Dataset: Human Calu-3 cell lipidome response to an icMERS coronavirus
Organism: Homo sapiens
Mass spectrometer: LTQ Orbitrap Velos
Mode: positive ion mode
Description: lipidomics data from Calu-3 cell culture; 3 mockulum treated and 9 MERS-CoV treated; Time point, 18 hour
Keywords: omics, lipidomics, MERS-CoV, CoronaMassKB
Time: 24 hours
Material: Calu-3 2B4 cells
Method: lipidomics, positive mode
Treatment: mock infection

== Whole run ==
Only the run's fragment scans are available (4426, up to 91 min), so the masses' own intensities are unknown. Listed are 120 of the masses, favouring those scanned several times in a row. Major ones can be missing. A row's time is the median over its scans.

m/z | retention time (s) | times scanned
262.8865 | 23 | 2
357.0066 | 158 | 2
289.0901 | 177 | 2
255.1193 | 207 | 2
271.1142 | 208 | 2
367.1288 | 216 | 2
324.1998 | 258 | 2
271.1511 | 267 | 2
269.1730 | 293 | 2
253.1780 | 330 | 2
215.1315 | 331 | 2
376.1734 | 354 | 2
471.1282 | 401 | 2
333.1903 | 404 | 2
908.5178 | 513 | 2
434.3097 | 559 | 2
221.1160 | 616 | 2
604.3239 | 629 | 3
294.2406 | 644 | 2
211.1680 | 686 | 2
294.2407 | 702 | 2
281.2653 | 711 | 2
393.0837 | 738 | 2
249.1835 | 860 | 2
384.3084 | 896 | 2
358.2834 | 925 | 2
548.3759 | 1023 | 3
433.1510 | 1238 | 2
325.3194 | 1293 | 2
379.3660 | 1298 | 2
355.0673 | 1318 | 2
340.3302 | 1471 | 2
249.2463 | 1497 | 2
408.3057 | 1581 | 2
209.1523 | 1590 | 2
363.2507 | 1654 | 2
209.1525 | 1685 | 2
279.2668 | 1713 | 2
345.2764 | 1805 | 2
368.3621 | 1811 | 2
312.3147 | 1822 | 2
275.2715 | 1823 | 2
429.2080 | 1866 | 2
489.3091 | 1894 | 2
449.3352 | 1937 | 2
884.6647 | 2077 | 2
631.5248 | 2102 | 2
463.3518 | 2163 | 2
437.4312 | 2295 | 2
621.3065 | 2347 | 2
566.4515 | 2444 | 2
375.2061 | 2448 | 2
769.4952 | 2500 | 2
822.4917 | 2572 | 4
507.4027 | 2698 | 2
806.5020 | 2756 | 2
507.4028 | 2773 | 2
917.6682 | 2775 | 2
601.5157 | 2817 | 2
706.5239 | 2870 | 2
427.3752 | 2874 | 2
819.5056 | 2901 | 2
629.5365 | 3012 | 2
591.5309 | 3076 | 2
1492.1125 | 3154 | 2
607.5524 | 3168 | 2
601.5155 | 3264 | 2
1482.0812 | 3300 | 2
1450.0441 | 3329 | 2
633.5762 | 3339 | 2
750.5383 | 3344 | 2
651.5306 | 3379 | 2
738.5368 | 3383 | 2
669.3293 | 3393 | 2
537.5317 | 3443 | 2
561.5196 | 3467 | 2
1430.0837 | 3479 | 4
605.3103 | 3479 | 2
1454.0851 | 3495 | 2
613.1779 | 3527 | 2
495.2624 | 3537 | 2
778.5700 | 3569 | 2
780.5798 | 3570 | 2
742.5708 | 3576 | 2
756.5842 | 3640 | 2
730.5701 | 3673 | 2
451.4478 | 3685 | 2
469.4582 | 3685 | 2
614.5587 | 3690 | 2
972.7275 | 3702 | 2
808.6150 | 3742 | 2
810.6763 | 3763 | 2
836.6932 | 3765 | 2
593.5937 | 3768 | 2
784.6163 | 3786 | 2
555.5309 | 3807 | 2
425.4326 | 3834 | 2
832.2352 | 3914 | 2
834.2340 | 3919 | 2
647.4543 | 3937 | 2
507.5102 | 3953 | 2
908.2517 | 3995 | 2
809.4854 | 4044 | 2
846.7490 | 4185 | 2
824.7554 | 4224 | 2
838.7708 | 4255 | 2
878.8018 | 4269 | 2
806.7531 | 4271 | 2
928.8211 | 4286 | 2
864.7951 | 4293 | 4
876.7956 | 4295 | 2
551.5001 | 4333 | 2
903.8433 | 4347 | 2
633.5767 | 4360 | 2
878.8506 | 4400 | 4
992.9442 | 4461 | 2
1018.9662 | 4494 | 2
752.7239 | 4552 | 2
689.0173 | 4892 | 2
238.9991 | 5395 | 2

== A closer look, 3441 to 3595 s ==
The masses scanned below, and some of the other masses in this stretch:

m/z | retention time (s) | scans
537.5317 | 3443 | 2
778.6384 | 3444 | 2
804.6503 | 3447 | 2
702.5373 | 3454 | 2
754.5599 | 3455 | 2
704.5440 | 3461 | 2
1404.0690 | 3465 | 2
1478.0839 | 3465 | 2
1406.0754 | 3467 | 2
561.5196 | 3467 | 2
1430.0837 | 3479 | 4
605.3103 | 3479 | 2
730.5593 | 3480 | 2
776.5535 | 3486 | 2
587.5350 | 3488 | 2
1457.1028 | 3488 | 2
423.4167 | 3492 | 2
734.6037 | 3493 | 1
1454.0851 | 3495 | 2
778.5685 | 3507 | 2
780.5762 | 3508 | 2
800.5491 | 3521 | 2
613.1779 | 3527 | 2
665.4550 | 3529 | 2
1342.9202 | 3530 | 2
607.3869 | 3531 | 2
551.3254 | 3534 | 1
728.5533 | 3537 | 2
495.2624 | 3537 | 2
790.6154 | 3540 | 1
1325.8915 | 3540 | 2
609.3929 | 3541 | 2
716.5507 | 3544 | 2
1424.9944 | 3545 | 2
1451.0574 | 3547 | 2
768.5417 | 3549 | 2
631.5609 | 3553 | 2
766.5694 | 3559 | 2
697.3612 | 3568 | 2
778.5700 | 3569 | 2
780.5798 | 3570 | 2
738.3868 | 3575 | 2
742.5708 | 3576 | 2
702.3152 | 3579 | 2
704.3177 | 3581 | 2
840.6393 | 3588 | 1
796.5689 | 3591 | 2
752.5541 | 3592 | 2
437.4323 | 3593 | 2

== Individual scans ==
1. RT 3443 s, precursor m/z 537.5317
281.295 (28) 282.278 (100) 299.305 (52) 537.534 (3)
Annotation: [M+H]+ of C34H68N2O2; probably N-[2-(hexadecanoylamino)ethyl]hexadecanamide, CCCCCCCCCCCCCCCC(=O)NCCNC(=O)CCCCCCCCCCCCCCC or a near isomer.

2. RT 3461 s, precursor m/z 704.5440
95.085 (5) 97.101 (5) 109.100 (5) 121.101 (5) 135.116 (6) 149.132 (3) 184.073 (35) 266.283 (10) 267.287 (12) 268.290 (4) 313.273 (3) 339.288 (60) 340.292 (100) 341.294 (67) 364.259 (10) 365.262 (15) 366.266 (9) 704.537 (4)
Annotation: Tentative composition C39H77NO7P+. What was isolated is the M+2 isotope of that ion.

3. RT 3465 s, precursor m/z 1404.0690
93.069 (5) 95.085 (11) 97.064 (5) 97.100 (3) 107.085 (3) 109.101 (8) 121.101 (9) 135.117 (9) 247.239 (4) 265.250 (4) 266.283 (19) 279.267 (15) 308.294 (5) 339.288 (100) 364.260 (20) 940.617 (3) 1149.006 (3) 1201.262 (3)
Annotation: Likely the lipid PE O-34:2 (C39H76NO7P, [2M+H]+). Another ion of the same compound would help confirm this.

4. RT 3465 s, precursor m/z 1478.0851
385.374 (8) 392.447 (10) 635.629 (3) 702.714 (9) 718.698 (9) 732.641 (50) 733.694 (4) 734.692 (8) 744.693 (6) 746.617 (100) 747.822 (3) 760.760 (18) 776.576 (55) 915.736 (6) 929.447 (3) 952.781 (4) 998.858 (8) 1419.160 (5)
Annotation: Tentative composition C82H156N2NaO14P2+. Another ion of the same compound would help confirm this. Some main peaks are unassigned, so the spectrum may be mixed.

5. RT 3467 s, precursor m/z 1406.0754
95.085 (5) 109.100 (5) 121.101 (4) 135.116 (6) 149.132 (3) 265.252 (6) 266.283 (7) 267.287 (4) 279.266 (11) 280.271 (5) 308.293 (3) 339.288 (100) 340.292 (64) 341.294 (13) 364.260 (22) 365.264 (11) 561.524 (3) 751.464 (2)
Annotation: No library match. No confident formula. Fragments with one fitting formula: 135.116 C10H15+, 95.085 C7H11+.

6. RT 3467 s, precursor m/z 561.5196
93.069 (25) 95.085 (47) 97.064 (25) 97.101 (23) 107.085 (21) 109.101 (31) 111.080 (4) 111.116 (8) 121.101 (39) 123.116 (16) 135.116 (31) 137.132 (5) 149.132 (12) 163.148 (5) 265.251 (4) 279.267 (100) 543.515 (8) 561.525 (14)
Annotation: Likely formula C37H68O3 ([M+H]+, ion C37H69O3+).

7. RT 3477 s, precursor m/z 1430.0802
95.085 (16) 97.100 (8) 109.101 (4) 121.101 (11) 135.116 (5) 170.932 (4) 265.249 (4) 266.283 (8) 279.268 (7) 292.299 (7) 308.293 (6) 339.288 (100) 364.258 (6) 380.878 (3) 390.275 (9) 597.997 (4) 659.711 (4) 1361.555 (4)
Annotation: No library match. No confident formula. Fragments with one fitting formula: 121.101 C9H13+, 97.100 C7H13+, 95.085 C7H11+.

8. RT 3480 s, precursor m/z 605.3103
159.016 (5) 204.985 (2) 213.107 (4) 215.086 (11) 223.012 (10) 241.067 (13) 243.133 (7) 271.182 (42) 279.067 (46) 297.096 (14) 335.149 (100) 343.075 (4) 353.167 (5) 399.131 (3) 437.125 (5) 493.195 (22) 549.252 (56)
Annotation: Composition C33H51O6P2+; not identified further. This scan alone may not settle the call.

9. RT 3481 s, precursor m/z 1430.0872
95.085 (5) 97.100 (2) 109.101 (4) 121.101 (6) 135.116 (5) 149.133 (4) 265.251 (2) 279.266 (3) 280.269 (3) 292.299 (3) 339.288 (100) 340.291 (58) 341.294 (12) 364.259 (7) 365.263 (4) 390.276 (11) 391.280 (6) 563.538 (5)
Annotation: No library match. No confident formula. Fragments with one fitting formula: 135.116 C10H15+, 121.101 C9H13+.

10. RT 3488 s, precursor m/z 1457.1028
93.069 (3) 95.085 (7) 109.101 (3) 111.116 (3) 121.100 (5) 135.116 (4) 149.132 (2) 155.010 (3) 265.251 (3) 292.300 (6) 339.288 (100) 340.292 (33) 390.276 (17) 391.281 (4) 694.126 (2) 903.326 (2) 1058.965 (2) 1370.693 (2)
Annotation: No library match. No confident formula. Fragments with one fitting formula: 121.100 C9H13+, 95.085 C7H11+.

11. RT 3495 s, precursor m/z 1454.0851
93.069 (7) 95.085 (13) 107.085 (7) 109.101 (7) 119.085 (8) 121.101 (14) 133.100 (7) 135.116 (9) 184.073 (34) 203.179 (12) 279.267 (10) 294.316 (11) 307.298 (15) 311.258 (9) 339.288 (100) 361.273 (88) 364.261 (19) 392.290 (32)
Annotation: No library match. No confident formula. Fragments with one fitting formula: 135.116 C10H15+, 121.101 C9H13+, 119.085 C9H11+, 109.101 C8H13+, 95.085 C7H11+.

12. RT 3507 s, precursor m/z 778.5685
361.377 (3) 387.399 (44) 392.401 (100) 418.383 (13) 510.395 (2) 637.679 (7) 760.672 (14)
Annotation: Composition C45H81NO7P+; not identified further. This scan alone may not settle the call.

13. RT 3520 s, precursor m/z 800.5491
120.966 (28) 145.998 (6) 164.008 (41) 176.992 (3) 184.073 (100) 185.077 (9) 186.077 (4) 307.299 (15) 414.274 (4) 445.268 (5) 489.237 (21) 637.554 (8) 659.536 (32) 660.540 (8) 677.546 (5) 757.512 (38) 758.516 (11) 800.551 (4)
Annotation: Tentative composition C45H80NNaO7P+. Likely class: Glycerophospholipids.

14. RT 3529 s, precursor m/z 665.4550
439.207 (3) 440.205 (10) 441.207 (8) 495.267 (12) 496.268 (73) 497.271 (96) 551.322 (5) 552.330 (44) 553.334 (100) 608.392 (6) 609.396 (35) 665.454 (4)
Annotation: Tentative composition C42H64O4P+. What was isolated is the M+2 isotope of that ion.

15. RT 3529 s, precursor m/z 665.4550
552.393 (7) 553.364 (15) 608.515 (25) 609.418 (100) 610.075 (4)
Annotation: Tentatively Tris(2,4-di-tert-butylphenyl)phosphate, CC(C)(C)c1ccc(OP(=O)(Oc2ccc(C(C)(C)C)cc2C(C)(C)C)Oc2ccc(C(C)(C)C)cc2C(C)(C)C)c(C(C)(C)C)c1 (C42H63O4P, [M+H]+). What was isolated is the M+2 isotope of that ion.

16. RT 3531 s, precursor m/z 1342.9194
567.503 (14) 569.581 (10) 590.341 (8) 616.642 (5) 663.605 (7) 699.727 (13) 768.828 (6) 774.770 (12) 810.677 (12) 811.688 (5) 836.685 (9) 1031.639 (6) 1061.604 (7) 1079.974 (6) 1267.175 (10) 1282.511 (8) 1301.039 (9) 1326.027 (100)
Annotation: Composition C84H130NO8P2+; not identified further. Another ion of the same compound would help confirm this. Some main peaks are unassigned, so the spectrum may be mixed.

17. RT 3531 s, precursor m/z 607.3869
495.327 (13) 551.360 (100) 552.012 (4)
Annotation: Tentative composition C38H56O4P+. This scan alone may not settle the call.

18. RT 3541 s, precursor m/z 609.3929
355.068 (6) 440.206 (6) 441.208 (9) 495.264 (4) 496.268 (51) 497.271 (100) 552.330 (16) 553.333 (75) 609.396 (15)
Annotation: Tentative composition C38H56O4P+. What was isolated is the M+2 isotope of that ion.

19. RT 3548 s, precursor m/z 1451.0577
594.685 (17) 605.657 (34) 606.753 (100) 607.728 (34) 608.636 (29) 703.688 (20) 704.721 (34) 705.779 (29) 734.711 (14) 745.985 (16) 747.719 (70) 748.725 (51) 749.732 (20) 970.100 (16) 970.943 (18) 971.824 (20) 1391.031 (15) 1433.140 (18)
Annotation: Tentative composition C79H154NO17P2+. Some main peaks are unassigned, so the spectrum may be mixed.

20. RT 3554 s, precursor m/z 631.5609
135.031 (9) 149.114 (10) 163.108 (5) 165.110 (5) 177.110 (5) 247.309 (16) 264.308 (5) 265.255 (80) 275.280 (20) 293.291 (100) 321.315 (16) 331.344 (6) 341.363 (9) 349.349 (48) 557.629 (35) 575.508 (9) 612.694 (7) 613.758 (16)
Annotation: Tentative composition C41H75O4+. This scan alone may not settle the call.

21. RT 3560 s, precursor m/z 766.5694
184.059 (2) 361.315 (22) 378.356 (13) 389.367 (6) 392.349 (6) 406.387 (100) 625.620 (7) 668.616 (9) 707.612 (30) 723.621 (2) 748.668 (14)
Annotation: Composition C44H81NO7P+; not identified further. This scan alone may not settle the call. Some main peaks are unassigned, so the spectrum may be mixed.

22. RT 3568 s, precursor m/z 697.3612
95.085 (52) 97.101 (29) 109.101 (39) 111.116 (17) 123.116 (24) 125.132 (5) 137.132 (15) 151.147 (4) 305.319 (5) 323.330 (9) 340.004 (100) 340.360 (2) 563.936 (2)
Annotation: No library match. No confident formula. Fragments with one fitting formula: 123.116 C9H15+, 111.116 C8H15+, 109.101 C8H13+, 97.101 C7H13+, 95.085 C7H11+.

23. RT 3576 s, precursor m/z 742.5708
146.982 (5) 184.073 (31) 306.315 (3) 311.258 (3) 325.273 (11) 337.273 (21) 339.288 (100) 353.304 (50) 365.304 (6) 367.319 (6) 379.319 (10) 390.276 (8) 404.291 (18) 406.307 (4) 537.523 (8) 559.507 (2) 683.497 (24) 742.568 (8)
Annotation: Tentative composition C42H81NO7P+.

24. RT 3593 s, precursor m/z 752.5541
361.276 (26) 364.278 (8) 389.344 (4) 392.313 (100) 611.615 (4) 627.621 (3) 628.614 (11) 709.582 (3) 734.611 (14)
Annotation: Tentative composition C43H79NO7P+.

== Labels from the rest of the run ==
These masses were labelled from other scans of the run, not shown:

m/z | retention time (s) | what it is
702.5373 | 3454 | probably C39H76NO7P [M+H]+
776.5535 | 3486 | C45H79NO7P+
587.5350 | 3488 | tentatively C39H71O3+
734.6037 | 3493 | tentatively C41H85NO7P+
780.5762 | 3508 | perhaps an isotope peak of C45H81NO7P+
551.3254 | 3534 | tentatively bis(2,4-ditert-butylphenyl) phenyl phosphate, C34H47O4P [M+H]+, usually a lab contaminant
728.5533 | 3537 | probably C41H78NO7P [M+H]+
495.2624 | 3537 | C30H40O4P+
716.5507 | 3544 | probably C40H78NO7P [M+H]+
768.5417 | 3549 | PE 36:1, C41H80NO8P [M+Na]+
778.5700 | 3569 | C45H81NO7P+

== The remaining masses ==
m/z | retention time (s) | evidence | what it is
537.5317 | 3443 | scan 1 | likely N-[2-(hexadecanoylamino)ethyl]hexadecanamide or an isomer, C34H68N2O2 [M+H]+, usually a lab contaminant
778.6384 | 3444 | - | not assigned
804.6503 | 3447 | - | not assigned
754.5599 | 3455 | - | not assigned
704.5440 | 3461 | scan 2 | perhaps an isotope peak of C39H77NO7P+
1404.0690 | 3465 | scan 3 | likely PE O-34:2, C39H76NO7P [2M+H]+
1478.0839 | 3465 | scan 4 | tentatively C82H156N2NaO14P2+ (the spectrum may be mixed)
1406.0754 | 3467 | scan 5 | not assigned
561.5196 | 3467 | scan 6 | probably C37H68O3 [M+H]+
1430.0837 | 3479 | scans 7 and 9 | not assigned
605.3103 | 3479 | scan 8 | probably C33H51O6P2+
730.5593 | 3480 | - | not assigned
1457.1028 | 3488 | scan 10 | not assigned
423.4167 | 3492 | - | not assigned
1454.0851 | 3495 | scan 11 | not assigned
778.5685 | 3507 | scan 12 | probably C45H81NO7P+
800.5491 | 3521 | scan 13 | tentatively C45H80NNaO7P+
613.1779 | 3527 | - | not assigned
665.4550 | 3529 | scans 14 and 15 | perhaps an isotope peak of C42H64O4P+
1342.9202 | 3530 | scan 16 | probably C84H130NO8P2+ (the spectrum may be mixed)
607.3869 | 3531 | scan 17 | tentatively C38H56O4P+
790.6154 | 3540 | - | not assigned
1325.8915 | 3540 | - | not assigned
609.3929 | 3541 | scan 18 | perhaps an isotope peak of C38H56O4P+
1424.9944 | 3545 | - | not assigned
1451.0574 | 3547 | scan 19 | tentatively C79H154NO17P2+ (the spectrum may be mixed)
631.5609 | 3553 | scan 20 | tentatively C41H75O4+
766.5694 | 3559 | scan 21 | probably C44H81NO7P+ (the spectrum may be mixed)
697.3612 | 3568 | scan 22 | not assigned
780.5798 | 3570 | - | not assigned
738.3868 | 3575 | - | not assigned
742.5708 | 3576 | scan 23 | tentatively C42H81NO7P+
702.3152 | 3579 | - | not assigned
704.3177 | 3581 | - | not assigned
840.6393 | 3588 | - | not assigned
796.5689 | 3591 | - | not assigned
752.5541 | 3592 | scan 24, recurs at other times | tentatively C43H79NO7P+ (perhaps background, or a peak's tail)
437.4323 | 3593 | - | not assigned